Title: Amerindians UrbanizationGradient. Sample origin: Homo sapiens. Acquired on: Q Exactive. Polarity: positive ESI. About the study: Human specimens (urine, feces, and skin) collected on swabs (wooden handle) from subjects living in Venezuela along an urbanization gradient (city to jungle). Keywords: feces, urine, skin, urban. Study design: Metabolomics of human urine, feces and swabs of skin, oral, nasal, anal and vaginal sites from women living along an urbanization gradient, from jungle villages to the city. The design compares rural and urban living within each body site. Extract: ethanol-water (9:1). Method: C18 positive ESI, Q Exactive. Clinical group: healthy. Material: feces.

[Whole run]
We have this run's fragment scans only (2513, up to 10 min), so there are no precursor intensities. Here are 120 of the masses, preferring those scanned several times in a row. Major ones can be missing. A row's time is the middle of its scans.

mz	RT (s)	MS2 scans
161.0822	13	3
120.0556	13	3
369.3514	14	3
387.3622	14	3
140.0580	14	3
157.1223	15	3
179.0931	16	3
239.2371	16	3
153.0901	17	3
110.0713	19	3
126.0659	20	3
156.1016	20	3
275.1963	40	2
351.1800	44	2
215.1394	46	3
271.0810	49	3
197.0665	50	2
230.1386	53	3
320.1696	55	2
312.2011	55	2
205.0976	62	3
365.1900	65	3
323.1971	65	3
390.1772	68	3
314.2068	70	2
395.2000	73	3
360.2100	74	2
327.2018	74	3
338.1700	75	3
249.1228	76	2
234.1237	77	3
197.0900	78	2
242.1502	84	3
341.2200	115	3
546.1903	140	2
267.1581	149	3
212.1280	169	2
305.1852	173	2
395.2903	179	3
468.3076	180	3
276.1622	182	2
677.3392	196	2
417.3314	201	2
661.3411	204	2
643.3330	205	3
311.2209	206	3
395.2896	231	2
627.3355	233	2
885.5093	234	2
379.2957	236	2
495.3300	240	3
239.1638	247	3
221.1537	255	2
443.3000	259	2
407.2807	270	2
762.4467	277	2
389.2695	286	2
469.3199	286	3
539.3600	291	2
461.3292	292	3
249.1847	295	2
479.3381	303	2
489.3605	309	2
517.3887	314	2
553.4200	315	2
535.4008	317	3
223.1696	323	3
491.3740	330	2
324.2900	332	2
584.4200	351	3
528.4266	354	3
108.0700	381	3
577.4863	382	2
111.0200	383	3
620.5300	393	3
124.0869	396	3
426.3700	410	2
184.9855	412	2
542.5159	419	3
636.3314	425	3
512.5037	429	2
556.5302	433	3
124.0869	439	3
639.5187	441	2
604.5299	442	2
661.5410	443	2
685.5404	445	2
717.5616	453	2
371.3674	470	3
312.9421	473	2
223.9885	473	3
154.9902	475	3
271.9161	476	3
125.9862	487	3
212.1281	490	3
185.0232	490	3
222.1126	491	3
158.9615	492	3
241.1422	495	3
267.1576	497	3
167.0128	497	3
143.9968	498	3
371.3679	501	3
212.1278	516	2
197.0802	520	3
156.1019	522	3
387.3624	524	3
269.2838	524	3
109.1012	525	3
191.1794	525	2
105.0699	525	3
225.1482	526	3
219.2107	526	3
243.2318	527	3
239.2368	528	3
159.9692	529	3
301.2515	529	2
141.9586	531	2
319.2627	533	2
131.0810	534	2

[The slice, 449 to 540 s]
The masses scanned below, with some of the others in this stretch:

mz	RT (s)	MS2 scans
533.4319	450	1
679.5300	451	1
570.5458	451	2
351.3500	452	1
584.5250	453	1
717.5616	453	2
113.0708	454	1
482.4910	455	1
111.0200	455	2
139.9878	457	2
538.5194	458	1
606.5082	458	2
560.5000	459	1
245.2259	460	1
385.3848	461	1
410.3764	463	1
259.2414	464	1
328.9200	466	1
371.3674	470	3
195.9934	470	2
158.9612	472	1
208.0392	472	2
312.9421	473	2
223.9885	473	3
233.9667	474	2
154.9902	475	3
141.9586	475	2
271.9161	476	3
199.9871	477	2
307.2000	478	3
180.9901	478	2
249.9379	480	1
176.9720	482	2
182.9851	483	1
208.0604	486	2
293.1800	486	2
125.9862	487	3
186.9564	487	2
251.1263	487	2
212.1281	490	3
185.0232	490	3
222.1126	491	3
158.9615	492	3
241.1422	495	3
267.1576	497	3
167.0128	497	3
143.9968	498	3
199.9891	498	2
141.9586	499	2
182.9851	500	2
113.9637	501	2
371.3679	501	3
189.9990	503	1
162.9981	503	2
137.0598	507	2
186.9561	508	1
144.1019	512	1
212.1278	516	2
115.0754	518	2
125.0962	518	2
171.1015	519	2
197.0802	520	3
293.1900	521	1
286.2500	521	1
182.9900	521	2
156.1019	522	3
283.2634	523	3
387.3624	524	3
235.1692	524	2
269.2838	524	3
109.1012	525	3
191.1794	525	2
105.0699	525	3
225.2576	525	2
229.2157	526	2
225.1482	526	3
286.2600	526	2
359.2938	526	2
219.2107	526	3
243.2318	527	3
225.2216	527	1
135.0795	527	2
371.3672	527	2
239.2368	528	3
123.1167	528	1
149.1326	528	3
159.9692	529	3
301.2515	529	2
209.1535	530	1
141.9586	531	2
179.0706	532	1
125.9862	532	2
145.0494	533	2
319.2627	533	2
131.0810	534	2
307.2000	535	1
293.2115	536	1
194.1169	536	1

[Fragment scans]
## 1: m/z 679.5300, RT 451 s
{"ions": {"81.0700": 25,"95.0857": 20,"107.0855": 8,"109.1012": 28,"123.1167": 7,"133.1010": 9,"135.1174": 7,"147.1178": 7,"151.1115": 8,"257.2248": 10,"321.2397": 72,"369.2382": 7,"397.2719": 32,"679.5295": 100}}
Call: Ion formula probably C42H72NaO5+. Another ion of the same compound would help confirm this. Confidence 0.55.
Peak formulas, by exact mass:
m/z 81.0700 C6H9+
m/z 95.0857 C7H11+
m/z 107.0855 C8H11+
m/z 109.1012 C8H13+
m/z 123.1167 C9H15+
m/z 135.1174 C10H15+
m/z 147.1178 C11H15+
m/z 151.1115 C10H15O+
m/z 321.2397 C18H34NaO3+
m/z 369.2382 C22H34NaO3+
m/z 679.5295 precursor

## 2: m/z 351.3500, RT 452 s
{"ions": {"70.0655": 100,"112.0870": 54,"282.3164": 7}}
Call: Formula candidates: C21H43N4+, score 0.14. By mass alone: 70.0655 C4H8N+.

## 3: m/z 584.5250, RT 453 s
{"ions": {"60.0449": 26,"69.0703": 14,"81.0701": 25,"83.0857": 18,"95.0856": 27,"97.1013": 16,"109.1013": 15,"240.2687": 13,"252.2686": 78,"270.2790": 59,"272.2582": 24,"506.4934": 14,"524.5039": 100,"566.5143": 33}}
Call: Ion formula C35H70NO5+; adduct and structure open. Confidence 1.00.
Peak formulas, by exact mass:
m/z 60.0449 C2H6NO+
m/z 69.0703 C5H9+
m/z 81.0701 C6H9+
m/z 83.0857 C6H11+
m/z 95.0856 C7H11+
m/z 97.1013 C7H13+
m/z 109.1013 C8H13+
m/z 240.2687 C16H34N+
m/z 252.2686 C17H34N+
m/z 270.2790 C17H36NO+
m/z 272.2582 C16H34NO2+
m/z 506.4934 C33H64NO2+ loss of C2H6O3
m/z 524.5039 C33H66NO3+ loss of C2H4O2
m/z 566.5143 C35H68NO4+ loss of H2O

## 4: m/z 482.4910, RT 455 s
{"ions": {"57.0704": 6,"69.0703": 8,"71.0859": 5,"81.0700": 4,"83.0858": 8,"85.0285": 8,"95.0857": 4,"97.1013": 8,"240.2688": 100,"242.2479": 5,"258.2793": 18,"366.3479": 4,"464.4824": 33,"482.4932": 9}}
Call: Likely formula C31H63NO2 ([M+H]+, ion C31H64NO2+). Confidence 0.70.
Peak formulas, by exact mass:
m/z 57.0704 C4H9+
m/z 69.0703 C5H9+
m/z 71.0859 C5H11+
m/z 81.0700 C6H9+
m/z 83.0858 C6H11+
m/z 85.0285 C4H5O2+
m/z 97.1013 C7H13+
m/z 240.2688 C16H34N+
m/z 242.2479 C15H32NO+
m/z 258.2793 C16H36NO+
m/z 464.4824 C31H62NO+ loss of H2O
m/z 482.4932 precursor

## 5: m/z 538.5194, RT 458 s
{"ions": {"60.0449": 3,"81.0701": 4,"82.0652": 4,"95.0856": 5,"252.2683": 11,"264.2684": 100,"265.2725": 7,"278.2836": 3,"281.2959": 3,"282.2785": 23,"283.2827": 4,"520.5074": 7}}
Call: Cer 18:1;O2/16:0, C34H67NO3, [M+H]+; ceramide by its class-specific fragments. Double-bond positions are not determined.
Peak formulas, by exact mass:
m/z 82.0652 C5H8N+
m/z 95.0856 C7H11+
m/z 252.2683 C17H34N+
m/z 264.2684 C18H34N+
m/z 282.2785 C18H36NO+
m/z 520.5074 C34H66NO2+ loss of H2O

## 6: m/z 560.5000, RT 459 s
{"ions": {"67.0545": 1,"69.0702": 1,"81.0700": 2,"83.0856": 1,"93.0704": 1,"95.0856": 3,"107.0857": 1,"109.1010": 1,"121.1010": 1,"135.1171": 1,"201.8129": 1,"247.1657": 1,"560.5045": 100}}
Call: Comes out with scan 5, and the two masses fit one molecule, C34H67NO3, as [M+H]+ there and [M+Na]+ here. Going by this scan only: Formula candidates: C31H66N3O5+, score 0.60; C36H66NO3+, score 0.16. If C31H66N3O5+: fragments: 247.1657 C11H23N2O4+, 135.1171 C10H15+, 109.1010 C8H13+, 107.0857 C8H11+, 95.0856 C7H11+, 93.0704 C7H9+, 83.0856 C6H11+, 81.0700 C6H9+, 69.0702 C5H9+, 67.0545 C5H7+.

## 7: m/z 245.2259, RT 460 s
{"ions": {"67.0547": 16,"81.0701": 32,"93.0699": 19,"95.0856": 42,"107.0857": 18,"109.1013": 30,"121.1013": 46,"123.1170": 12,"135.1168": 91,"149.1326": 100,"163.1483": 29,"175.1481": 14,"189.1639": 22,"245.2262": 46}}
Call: Ion formula C18H29+; adduct and structure open. Confidence 1.00.
Peak formulas, by exact mass:
m/z 67.0547 C5H7+ loss of C13H22
m/z 81.0701 C6H9+ loss of C12H20
m/z 93.0699 C7H9+ loss of C11H20
m/z 95.0856 C7H11+ loss of C11H18
m/z 107.0857 C8H11+ loss of C10H18
m/z 109.1013 C8H13+ loss of C10H16
m/z 123.1170 C9H15+ loss of C9H14
m/z 135.1168 C10H15+ loss of C8H14
m/z 149.1326 C11H17+ loss of C7H12
m/z 163.1483 C12H19+ loss of C6H10
m/z 175.1481 C13H19+ loss of C5H10
m/z 189.1639 C14H21+ loss of C4H8
m/z 245.2262 precursor

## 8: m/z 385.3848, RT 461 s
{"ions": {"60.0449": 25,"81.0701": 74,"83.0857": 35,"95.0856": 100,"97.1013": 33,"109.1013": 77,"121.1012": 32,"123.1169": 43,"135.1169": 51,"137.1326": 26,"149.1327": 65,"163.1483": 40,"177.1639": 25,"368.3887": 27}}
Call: Ion formula probably C28H49+. Confidence 0.76.
Candidates, with the chance of each:
Campestanol, CC(C)C(C)CCC(C)C1CCC2C3CCC4CC(O)CCC4(C)C3CCC12C as [M+H-H2O]+ 14%
CC(CCCC(C)(C)C)C1CCC2C3CCC4CC(O)CCC4(C)C3CCC12C as [M+H-H2O]+ 7%
CC(C)CCCC(C)C1CCC2C3CCC4(C)C=CCCC4(C)C3CCC12C as [M+H]+ 3%
not listed 76%
Peak formulas, by exact mass:
m/z 81.0701 C6H9+
m/z 83.0857 C6H11+
m/z 95.0856 C7H11+
m/z 97.1013 C7H13+
m/z 109.1013 C8H13+
m/z 123.1169 C9H15+
m/z 135.1169 C10H15+
m/z 137.1326 C10H17+
m/z 149.1327 C11H17+
m/z 163.1483 C12H19+
m/z 177.1639 C13H21+

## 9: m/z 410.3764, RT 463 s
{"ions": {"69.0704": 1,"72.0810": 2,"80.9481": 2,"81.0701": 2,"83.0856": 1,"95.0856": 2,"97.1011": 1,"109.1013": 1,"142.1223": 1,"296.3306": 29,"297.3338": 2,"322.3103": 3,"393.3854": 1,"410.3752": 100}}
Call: Formula candidates: C29H48N+, score 0.12. By mass alone: 109.1013 C8H13+, 95.0856 C7H11+, 81.0701 C6H9+, 72.0810 C4H10N+.

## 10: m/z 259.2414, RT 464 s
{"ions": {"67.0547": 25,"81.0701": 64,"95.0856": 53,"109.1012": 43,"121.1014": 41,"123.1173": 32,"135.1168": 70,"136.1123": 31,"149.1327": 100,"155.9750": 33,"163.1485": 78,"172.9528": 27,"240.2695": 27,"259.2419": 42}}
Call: Ion formula C19H31+; adduct and structure open. Confidence 1.00.
Peak formulas, by exact mass:
m/z 67.0547 C5H7+ loss of C14H24
m/z 81.0701 C6H9+ loss of C13H22
m/z 95.0856 C7H11+ loss of C12H20
m/z 109.1012 C8H13+ loss of C11H18
m/z 123.1173 C9H15+ loss of C10H16
m/z 135.1168 C10H15+ loss of C9H16
m/z 149.1327 C11H17+ loss of C8H14
m/z 163.1485 C12H19+ loss of C7H12
m/z 259.2419 precursor

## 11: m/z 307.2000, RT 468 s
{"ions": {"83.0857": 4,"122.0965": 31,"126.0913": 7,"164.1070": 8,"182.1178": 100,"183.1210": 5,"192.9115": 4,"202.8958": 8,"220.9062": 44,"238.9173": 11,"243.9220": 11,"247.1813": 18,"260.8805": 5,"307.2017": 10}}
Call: Likely formula C17H26N2O3 ([M+H]+, ion C17H27N2O3+). Confidence 0.76.
Peak formulas, by exact mass:
m/z 83.0857 C6H11+
m/z 122.0965 C8H12N+ loss of C9H15NO3
m/z 126.0913 C7H12NO+ loss of C10H15NO2
m/z 164.1070 C10H14NO+ loss of C7H13NO2
m/z 182.1178 C10H16NO2+ loss of C7H11NO
m/z 247.1813 C15H23N2O+ loss of C2H4O2
m/z 307.2017 precursor

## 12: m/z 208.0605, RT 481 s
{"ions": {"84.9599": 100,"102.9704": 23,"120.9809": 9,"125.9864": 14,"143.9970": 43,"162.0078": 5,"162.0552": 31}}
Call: Ion formula probably C10H10NO4+. This spectrum alone may not be enough to confirm it. Some main peaks are unassigned, so the spectrum may be mixed.

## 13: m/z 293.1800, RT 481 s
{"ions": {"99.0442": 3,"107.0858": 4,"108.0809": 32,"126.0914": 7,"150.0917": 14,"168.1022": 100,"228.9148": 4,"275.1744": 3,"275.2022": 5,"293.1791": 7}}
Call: By mass alone: 108.0809 C7H10N+.

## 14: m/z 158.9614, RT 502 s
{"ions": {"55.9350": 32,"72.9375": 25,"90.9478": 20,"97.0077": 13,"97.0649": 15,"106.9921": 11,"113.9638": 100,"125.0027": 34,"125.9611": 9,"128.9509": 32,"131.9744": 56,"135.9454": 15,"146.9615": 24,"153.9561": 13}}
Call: Reads as salt cluster ion. Confidence 0.80.

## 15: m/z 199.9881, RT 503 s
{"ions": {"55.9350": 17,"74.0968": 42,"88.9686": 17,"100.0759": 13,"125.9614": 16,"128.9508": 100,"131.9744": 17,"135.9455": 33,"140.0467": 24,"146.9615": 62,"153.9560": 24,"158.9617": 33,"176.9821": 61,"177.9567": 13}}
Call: Reads as inorganic or metal-containing ion. Confidence 0.80.

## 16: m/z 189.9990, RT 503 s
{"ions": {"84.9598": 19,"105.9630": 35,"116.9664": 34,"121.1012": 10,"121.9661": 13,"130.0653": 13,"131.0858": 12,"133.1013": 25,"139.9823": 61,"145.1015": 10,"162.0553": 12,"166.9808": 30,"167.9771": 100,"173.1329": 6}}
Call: Reads as inorganic or metal-containing ion. This scan alone may not settle the call. Confidence 0.77.

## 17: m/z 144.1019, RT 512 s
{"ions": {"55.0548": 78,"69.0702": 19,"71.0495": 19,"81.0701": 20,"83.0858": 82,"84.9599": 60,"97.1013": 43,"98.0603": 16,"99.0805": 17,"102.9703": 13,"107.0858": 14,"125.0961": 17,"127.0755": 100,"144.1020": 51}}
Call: Ion formula probably C7H14NO2+. Confidence 0.81.
Peak formulas, by exact mass:
m/z 55.0548 C4H7+ loss of C3H7NO2
m/z 69.0702 C5H9+ loss of C2H5NO2
m/z 71.0495 C4H7O+ loss of C3H7NO
m/z 81.0701 C6H9+ loss of CH5NO2
m/z 83.0858 C6H11+ loss of CH3NO2
m/z 98.0603 C5H8NO+ loss of C2H6O
m/z 99.0805 C6H11O+ loss of CH3NO
m/z 127.0755 C7H11O2+ loss of NH3
m/z 144.1020 precursor

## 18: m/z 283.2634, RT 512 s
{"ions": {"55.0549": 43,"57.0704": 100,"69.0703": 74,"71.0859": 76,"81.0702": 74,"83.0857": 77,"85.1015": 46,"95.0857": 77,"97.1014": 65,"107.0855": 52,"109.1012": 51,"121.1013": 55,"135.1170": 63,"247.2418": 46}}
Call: Ion formula C18H35O2+; adduct and structure open. Confidence 1.00.
Peak formulas, by exact mass:
m/z 55.0549 C4H7+
m/z 57.0704 C4H9+
m/z 69.0703 C5H9+
m/z 71.0859 C5H11+
m/z 81.0702 C6H9+
m/z 83.0857 C6H11+
m/z 85.1015 C6H13+ loss of C12H22O2
m/z 95.0857 C7H11+ loss of C11H24O2
m/z 97.1014 C7H13+ loss of C11H22O2
m/z 107.0855 C8H11+
m/z 109.1012 C8H13+ loss of C10H22O2
m/z 135.1170 C10H15+
m/z 247.2418 C18H31+ loss of 2 H2O

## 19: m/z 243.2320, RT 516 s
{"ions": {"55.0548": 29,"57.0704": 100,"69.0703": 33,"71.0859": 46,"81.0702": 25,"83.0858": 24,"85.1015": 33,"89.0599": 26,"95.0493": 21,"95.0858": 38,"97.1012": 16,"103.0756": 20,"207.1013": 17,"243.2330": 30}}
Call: Level 3: C15H30O2 | [M+H]+ | Pentadecanoic acid or isomer | CCCCCCCCCCCCCCC(=O)O In shorthand, FA 15:0. The spectrum does not place double bonds or branches.
Peak formulas, by exact mass:
m/z 55.0548 C4H7+ loss of C11H24O2
m/z 57.0704 C4H9+ loss of C11H22O2
m/z 69.0703 C5H9+ loss of C10H22O2
m/z 71.0859 C5H11+ loss of C10H20O2
m/z 81.0702 C6H9+
m/z 83.0858 C6H11+ loss of C9H20O2
m/z 85.1015 C6H13+ loss of C9H18O2
m/z 95.0858 C7H11+
m/z 97.1012 C7H13+ loss of C8H18O2
m/z 103.0756 C5H11O2+ loss of C10H20
m/z 243.2330 precursor

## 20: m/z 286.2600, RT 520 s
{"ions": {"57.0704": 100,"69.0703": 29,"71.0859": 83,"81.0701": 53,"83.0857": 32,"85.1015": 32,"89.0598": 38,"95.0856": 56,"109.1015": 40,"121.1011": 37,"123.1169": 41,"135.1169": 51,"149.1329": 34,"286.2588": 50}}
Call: By mass alone: 85.1015 C6H13+, 83.0857 C6H11+, 81.0701 C6H9+, 71.0859 C5H11+, 69.0703 C5H9+, 57.0704 C4H9+.

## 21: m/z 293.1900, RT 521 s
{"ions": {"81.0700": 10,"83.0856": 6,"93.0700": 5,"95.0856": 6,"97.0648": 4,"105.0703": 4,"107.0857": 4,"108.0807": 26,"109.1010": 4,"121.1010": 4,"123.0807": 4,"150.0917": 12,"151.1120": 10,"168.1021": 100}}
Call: By mass alone: 95.0856 C7H11+, 83.0856 C6H11+, 81.0700 C6H9+.

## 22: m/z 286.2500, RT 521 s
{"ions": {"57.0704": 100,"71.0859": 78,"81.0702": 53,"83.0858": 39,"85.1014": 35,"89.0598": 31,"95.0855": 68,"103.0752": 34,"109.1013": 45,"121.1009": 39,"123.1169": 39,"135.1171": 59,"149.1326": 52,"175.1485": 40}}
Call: Formula candidates: C15H32N3O2+, score 0.09. By mass alone: 149.1326 C11H17+, 135.1171 C10H15+, 123.1169 C9H15+, 109.1013 C8H13+, 95.0855 C7H11+, 89.0598 C4H9O2+, 85.1014 C6H13+, 83.0858 C6H11+, 81.0702 C6H9+, 71.0859 C5H11+, 57.0704 C4H9+.

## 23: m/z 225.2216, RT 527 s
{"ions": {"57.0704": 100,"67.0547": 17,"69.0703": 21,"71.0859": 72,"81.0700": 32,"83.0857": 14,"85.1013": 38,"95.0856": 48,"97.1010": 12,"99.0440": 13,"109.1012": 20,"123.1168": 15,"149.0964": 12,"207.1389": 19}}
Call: Appears at about the same time as scan 19, and the two masses fit one molecule, C15H30O2, as [M+H]+ there and [M+H-H2O]+ here. That would make the ion C15H29O+.
Peak formulas, by exact mass:
m/z 57.0704 C4H9+ loss of C11H20O
m/z 67.0547 C5H7+ loss of C10H22O
m/z 69.0703 C5H9+ loss of C10H20O
m/z 71.0859 C5H11+ loss of C10H18O
m/z 81.0700 C6H9+ loss of C9H20O
m/z 83.0857 C6H11+ loss of C9H18O
m/z 85.1013 C6H13+ loss of C9H16O
m/z 95.0856 C7H11+ loss of C8H18O
m/z 97.1010 C7H13+ loss of C8H16O
m/z 109.1012 C8H13+ loss of C7H16O
m/z 123.1168 C9H15+ loss of C6H14O

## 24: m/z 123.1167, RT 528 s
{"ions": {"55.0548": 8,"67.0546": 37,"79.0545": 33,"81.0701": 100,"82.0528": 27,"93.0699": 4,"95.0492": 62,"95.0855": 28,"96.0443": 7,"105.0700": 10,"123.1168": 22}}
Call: Ion formula C9H15+; adduct and structure open. Confidence 0.98.
Peak formulas, by exact mass:
m/z 55.0548 C4H7+ loss of C5H8
m/z 67.0546 C5H7+ loss of C4H8
m/z 79.0545 C6H7+ loss of C3H8
m/z 81.0701 C6H9+ loss of C3H6
m/z 95.0855 C7H11+ loss of C2H4
m/z 123.1168 precursor

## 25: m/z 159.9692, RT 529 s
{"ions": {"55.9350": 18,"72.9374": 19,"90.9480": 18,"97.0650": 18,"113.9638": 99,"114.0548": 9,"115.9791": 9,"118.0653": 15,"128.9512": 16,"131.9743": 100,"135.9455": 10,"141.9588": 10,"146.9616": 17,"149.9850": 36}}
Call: Reads as inorganic or metal-containing ion. Confidence 0.80.

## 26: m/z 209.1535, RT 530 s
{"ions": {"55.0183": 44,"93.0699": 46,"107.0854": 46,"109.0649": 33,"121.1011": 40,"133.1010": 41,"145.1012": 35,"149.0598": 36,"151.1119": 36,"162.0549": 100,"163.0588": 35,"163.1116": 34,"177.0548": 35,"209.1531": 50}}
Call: Likely formula C13H20O2 ([M+H]+, ion C13H21O2+). Confidence 0.86.
Peak formulas, by exact mass:
m/z 55.0183 C3H3O+ loss of C10H18O
m/z 93.0699 C7H9+ loss of C6H12O2
m/z 107.0854 C8H11+ loss of C5H10O2
m/z 109.0649 C7H9O+ loss of C6H12O
m/z 145.1012 C11H13+
m/z 151.1119 C10H15O+ loss of C3H6O
m/z 163.1116 C11H15O+ loss of C2H6O
m/z 209.1531 precursor

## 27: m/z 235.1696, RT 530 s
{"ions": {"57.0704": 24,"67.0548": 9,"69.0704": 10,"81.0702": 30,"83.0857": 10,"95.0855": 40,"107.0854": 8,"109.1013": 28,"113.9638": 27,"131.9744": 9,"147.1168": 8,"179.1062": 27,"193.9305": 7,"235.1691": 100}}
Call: Likely formula C15H22O2 ([M+H]+, ion C15H23O2+). Confidence 0.85.
Peak formulas, by exact mass:
m/z 57.0704 C4H9+ loss of C11H14O2
m/z 67.0548 C5H7+ loss of C10H16O2
m/z 69.0704 C5H9+ loss of C10H14O2
m/z 81.0702 C6H9+ loss of C9H14O2
m/z 83.0857 C6H11+ loss of C9H12O2
m/z 95.0855 C7H11+ loss of C8H12O2
m/z 107.0854 C8H11+ loss of C7H12O2
m/z 109.1013 C8H13+ loss of C7H10O2
m/z 147.1168 C11H15+ loss of C4H8O2
m/z 179.1062 C11H15O2+ loss of C4H8
m/z 235.1691 precursor

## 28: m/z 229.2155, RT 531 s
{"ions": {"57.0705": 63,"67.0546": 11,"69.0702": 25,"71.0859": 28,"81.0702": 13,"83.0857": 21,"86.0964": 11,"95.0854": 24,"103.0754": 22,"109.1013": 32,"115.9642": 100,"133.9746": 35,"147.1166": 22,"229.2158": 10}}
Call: By mass alone: 83.0857 C6H11+, 71.0859 C5H11+, 69.0702 C5H9+, 57.0705 C4H9+.

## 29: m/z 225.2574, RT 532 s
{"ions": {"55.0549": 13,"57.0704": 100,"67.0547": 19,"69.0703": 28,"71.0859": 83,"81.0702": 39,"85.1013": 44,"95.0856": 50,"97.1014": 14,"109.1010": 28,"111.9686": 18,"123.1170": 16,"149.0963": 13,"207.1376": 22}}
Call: Ion formula C16H33+; adduct and structure open. Confidence 0.95.
Peak formulas, by exact mass:
m/z 55.0549 C4H7+ loss of C12H26
m/z 57.0704 C4H9+ loss of C12H24
m/z 69.0703 C5H9+ loss of C11H24
m/z 71.0859 C5H11+ loss of C11H22
m/z 85.1013 C6H13+ loss of C10H20
m/z 97.1014 C7H13+ loss of C9H20

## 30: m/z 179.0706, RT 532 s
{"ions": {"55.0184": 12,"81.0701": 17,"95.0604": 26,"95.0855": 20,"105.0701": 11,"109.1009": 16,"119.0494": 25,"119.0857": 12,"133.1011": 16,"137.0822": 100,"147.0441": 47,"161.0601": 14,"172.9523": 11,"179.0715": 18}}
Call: Ion formula C10H11O3+; adduct and structure open.

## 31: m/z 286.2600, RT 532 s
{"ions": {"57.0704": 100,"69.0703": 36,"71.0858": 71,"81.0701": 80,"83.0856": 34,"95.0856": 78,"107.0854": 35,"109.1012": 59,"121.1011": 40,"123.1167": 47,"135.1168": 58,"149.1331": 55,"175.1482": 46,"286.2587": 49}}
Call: By mass alone: 83.0856 C6H11+, 81.0701 C6H9+, 71.0858 C5H11+, 69.0703 C5H9+, 57.0704 C4H9+.

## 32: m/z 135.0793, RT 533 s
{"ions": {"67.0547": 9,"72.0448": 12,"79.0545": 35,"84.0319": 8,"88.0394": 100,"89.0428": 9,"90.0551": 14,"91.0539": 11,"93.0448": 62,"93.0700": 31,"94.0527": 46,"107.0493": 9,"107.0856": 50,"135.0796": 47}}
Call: Mass differences fit CO to 107.0856, C2H2O to 93.0700. By mass alone: 107.0856 C8H11+, 93.0700 C7H9+, 93.0448 C5H5N2+, 91.0539 C7H7+, 79.0545 C6H7+, 67.0547 C5H7+.

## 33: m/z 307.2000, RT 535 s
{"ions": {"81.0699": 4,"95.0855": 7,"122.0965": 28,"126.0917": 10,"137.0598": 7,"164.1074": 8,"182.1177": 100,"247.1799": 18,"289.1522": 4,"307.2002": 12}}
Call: Ion formula probably C17H27N2O3+. Confidence 0.53.
Peak formulas, by exact mass:
m/z 95.0855 C7H11+
m/z 122.0965 C8H12N+ loss of C9H15NO3
m/z 126.0917 C7H12NO+ loss of C10H15NO2
m/z 137.0598 C8H9O2+ loss of C9H18N2O
m/z 164.1074 C10H14NO+ loss of C7H13NO2
m/z 182.1177 C10H16NO2+ loss of C7H11NO
m/z 247.1799 C15H23N2O+ loss of C2H4O2
m/z 307.2002 precursor

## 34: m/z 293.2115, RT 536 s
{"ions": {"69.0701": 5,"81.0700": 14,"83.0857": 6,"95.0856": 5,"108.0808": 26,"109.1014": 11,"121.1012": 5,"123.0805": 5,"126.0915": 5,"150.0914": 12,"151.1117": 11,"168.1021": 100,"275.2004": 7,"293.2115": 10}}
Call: Ion formula C18H29O3+; adduct and structure open. Some main peaks are unassigned, so the spectrum may be mixed.

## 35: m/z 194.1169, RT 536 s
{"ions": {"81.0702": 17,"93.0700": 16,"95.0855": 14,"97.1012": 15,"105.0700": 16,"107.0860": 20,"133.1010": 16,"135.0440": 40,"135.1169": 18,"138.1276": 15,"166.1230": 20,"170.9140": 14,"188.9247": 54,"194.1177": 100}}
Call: Likely formula C11H15NO2 ([M+H]+, ion C11H16NO2+). This scan alone may not settle the call. Confidence 0.75.
Peak formulas, by exact mass:
m/z 81.0702 C6H9+ loss of C5H7NO2
m/z 93.0700 C7H9+ loss of C4H7NO2
m/z 95.0855 C7H11+ loss of C4H5NO2
m/z 97.1012 C7H13+ loss of C4H3NO2
m/z 105.0700 C8H9+ loss of C3H7NO2
m/z 107.0860 C8H11+ loss of C3H5NO2
m/z 135.0440 C8H7O2+ loss of C3H9N
m/z 135.1169 C10H15+ loss of CHNO2
m/z 138.1276 C9H16N+ loss of C2O2
m/z 166.1230 C10H16NO+ loss of CO
m/z 194.1177 precursor

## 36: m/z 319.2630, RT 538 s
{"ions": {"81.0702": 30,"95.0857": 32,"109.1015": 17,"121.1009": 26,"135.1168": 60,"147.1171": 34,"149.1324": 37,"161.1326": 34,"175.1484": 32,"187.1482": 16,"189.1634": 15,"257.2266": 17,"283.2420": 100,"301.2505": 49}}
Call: [M+H]+ of C21H34O2; a weak lead is 3alpha-hydroxy-5alpha-pregnan-20-one, CC(=O)C1CCC2C3CCC4CC(O)CCC4(C)C3CCC12C or something close to it. Confidence 0.51.
Candidates for C21H34O2 [M+H]+, with the chance of each:
3alpha-hydroxy-5alpha-pregnan-20-one, CC(=O)C1CCC2C3CCC4CC(O)CCC4(C)C3CCC12C 17%
CC(=O)C1CCC2C3CCC4CC(C)(O)CCC4C3CCC12C 6%
CC(=O)C1CCC2C3CCC4(C)CC(O)CCC4C3CCC12C 4%
CC=C1CCC2C3CCC4CC(O)CCC4(C)C3C(O)CC12C 3%
not listed 70%
Peak formulas, by exact mass:
m/z 81.0702 C6H9+
m/z 95.0857 C7H11+
m/z 109.1015 C8H13+
m/z 135.1168 C10H15+ loss of C11H20O2
m/z 147.1171 C11H15+ loss of C10H20O2
m/z 149.1324 C11H17+ loss of C10H18O2
m/z 161.1326 C12H17+ loss of C9H18O2
m/z 175.1484 C13H19+ loss of C8H16O2
m/z 187.1482 C14H19+ loss of C7H16O2
m/z 189.1634 C14H21+ loss of C7H14O2
m/z 257.2266 C19H29+ loss of C2H6O2
m/z 283.2420 C21H31+ loss of 2 H2O

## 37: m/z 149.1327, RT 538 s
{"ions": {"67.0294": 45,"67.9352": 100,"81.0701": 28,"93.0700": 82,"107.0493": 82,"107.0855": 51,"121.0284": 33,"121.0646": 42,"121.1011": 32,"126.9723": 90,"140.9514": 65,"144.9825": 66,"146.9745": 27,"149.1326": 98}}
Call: Ion formula C11H17+; adduct and structure open.

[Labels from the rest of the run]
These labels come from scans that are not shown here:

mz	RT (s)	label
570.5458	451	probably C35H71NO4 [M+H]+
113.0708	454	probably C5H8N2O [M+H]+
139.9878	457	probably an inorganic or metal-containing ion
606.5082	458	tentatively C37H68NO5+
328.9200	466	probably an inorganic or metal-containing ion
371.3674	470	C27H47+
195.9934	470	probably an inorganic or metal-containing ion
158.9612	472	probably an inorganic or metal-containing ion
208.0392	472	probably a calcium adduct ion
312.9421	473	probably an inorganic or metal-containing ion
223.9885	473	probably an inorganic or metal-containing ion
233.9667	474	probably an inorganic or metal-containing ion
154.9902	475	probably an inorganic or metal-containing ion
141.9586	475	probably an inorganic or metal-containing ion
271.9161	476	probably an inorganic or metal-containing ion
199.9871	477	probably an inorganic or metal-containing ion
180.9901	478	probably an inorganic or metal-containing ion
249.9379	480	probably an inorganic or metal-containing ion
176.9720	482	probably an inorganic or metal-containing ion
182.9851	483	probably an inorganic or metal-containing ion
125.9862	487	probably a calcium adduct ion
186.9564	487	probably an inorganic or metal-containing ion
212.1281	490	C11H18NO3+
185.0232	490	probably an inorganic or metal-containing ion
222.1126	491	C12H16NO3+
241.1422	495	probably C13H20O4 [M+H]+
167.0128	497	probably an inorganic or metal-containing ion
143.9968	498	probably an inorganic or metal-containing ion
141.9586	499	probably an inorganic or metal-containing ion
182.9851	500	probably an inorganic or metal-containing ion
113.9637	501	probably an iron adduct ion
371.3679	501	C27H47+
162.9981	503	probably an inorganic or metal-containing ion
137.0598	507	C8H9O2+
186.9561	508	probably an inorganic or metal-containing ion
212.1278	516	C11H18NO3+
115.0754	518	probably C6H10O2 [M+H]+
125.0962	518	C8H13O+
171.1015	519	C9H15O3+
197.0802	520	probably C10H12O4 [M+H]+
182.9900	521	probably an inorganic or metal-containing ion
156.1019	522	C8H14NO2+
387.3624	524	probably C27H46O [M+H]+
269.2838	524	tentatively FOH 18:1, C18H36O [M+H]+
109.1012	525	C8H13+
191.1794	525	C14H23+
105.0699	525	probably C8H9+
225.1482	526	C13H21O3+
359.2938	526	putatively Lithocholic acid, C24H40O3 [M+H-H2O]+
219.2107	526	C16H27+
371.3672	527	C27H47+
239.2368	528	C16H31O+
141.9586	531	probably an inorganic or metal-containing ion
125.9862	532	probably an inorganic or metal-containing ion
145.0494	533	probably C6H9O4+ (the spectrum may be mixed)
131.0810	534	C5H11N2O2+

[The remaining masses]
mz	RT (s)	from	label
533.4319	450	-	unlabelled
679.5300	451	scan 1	tentatively C42H72NaO5+
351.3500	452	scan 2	unlabelled
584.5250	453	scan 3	C35H70NO5+
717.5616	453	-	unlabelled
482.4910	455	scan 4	probably C31H63NO2 [M+H]+
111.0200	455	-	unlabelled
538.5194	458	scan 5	Cer 18:1;O2/16:0, C34H67NO3 [M+H]+
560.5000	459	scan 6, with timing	probably [M+Na]+ of the molecule that gives 538.5194 (Cer 18:1;O2/16:0)
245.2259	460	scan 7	C18H29+
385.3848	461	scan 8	tentatively C28H49+
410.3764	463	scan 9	unlabelled
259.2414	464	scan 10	C19H31+
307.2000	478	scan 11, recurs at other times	probably C17H26N2O3 [M+H]+ (perhaps background, or a peak's tail)
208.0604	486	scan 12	tentatively C10H10NO4+ (the spectrum may be mixed)
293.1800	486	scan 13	unlabelled
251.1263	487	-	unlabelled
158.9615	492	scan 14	probably a salt cluster ion
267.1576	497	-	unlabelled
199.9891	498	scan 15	probably an inorganic or metal-containing ion
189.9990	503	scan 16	probably an inorganic or metal-containing ion
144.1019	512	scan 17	tentatively C7H14NO2+
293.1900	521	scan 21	unlabelled
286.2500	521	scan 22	unlabelled
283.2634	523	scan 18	C18H35O2+
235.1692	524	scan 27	probably C15H22O2 [M+H]+
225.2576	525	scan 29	C16H33+
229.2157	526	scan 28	unlabelled
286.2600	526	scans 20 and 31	unlabelled
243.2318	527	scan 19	tentatively Pentadecanoic acid or an isomer, C15H30O2 [M+H]+
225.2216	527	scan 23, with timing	probably [M+H-H2O]+ of the molecule that gives 243.2318 (tentatively Pentadecanoic acid or an isomer)
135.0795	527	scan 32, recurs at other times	unlabelled (perhaps background, or a peak's tail)
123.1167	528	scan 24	C9H15+
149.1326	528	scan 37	probably C11H17+
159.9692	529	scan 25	probably an inorganic or metal-containing ion
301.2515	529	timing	probably [M+H-H2O]+ of the molecule that gives 319.2627 (tentatively 3alpha-hydroxy-5alpha-pregnan-20-one or an isomer)
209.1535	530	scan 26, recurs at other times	probably C13H20O2 [M+H]+ (perhaps background, or a peak's tail)
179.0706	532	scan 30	probably C10H11O3+
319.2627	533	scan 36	tentatively 3alpha-hydroxy-5alpha-pregnan-20-one or an isomer, C21H34O2 [M+H]+
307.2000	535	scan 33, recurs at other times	tentatively C17H27N2O3+ (perhaps background, or a peak's tail)
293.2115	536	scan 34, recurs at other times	probably C18H29O3+ (the spectrum may be mixed) (perhaps background, or a peak's tail)
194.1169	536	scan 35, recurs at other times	probably C11H15NO2 [M+H]+ (perhaps background, or a peak's tail)

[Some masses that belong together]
- At 458 s, 2 masses probably come from one molecule, Cer 18:1;O2/16:0 (C34H67NO3): 538.5194 [M+H]+ and 560.5000 [M+Na]+.
- At 527 s, 2 masses probably come from one molecule, tentatively Pentadecanoic acid or an isomer (C15H30O2): 243.2318 [M+H]+ and 225.2216 [M+H-H2O]+.
- At 533 s, 2 masses probably come from one molecule, tentatively 3alpha-hydroxy-5alpha-pregnan-20-one or an isomer (C21H34O2): 319.2627 [M+H]+ and 301.2515 [M+H-H2O]+.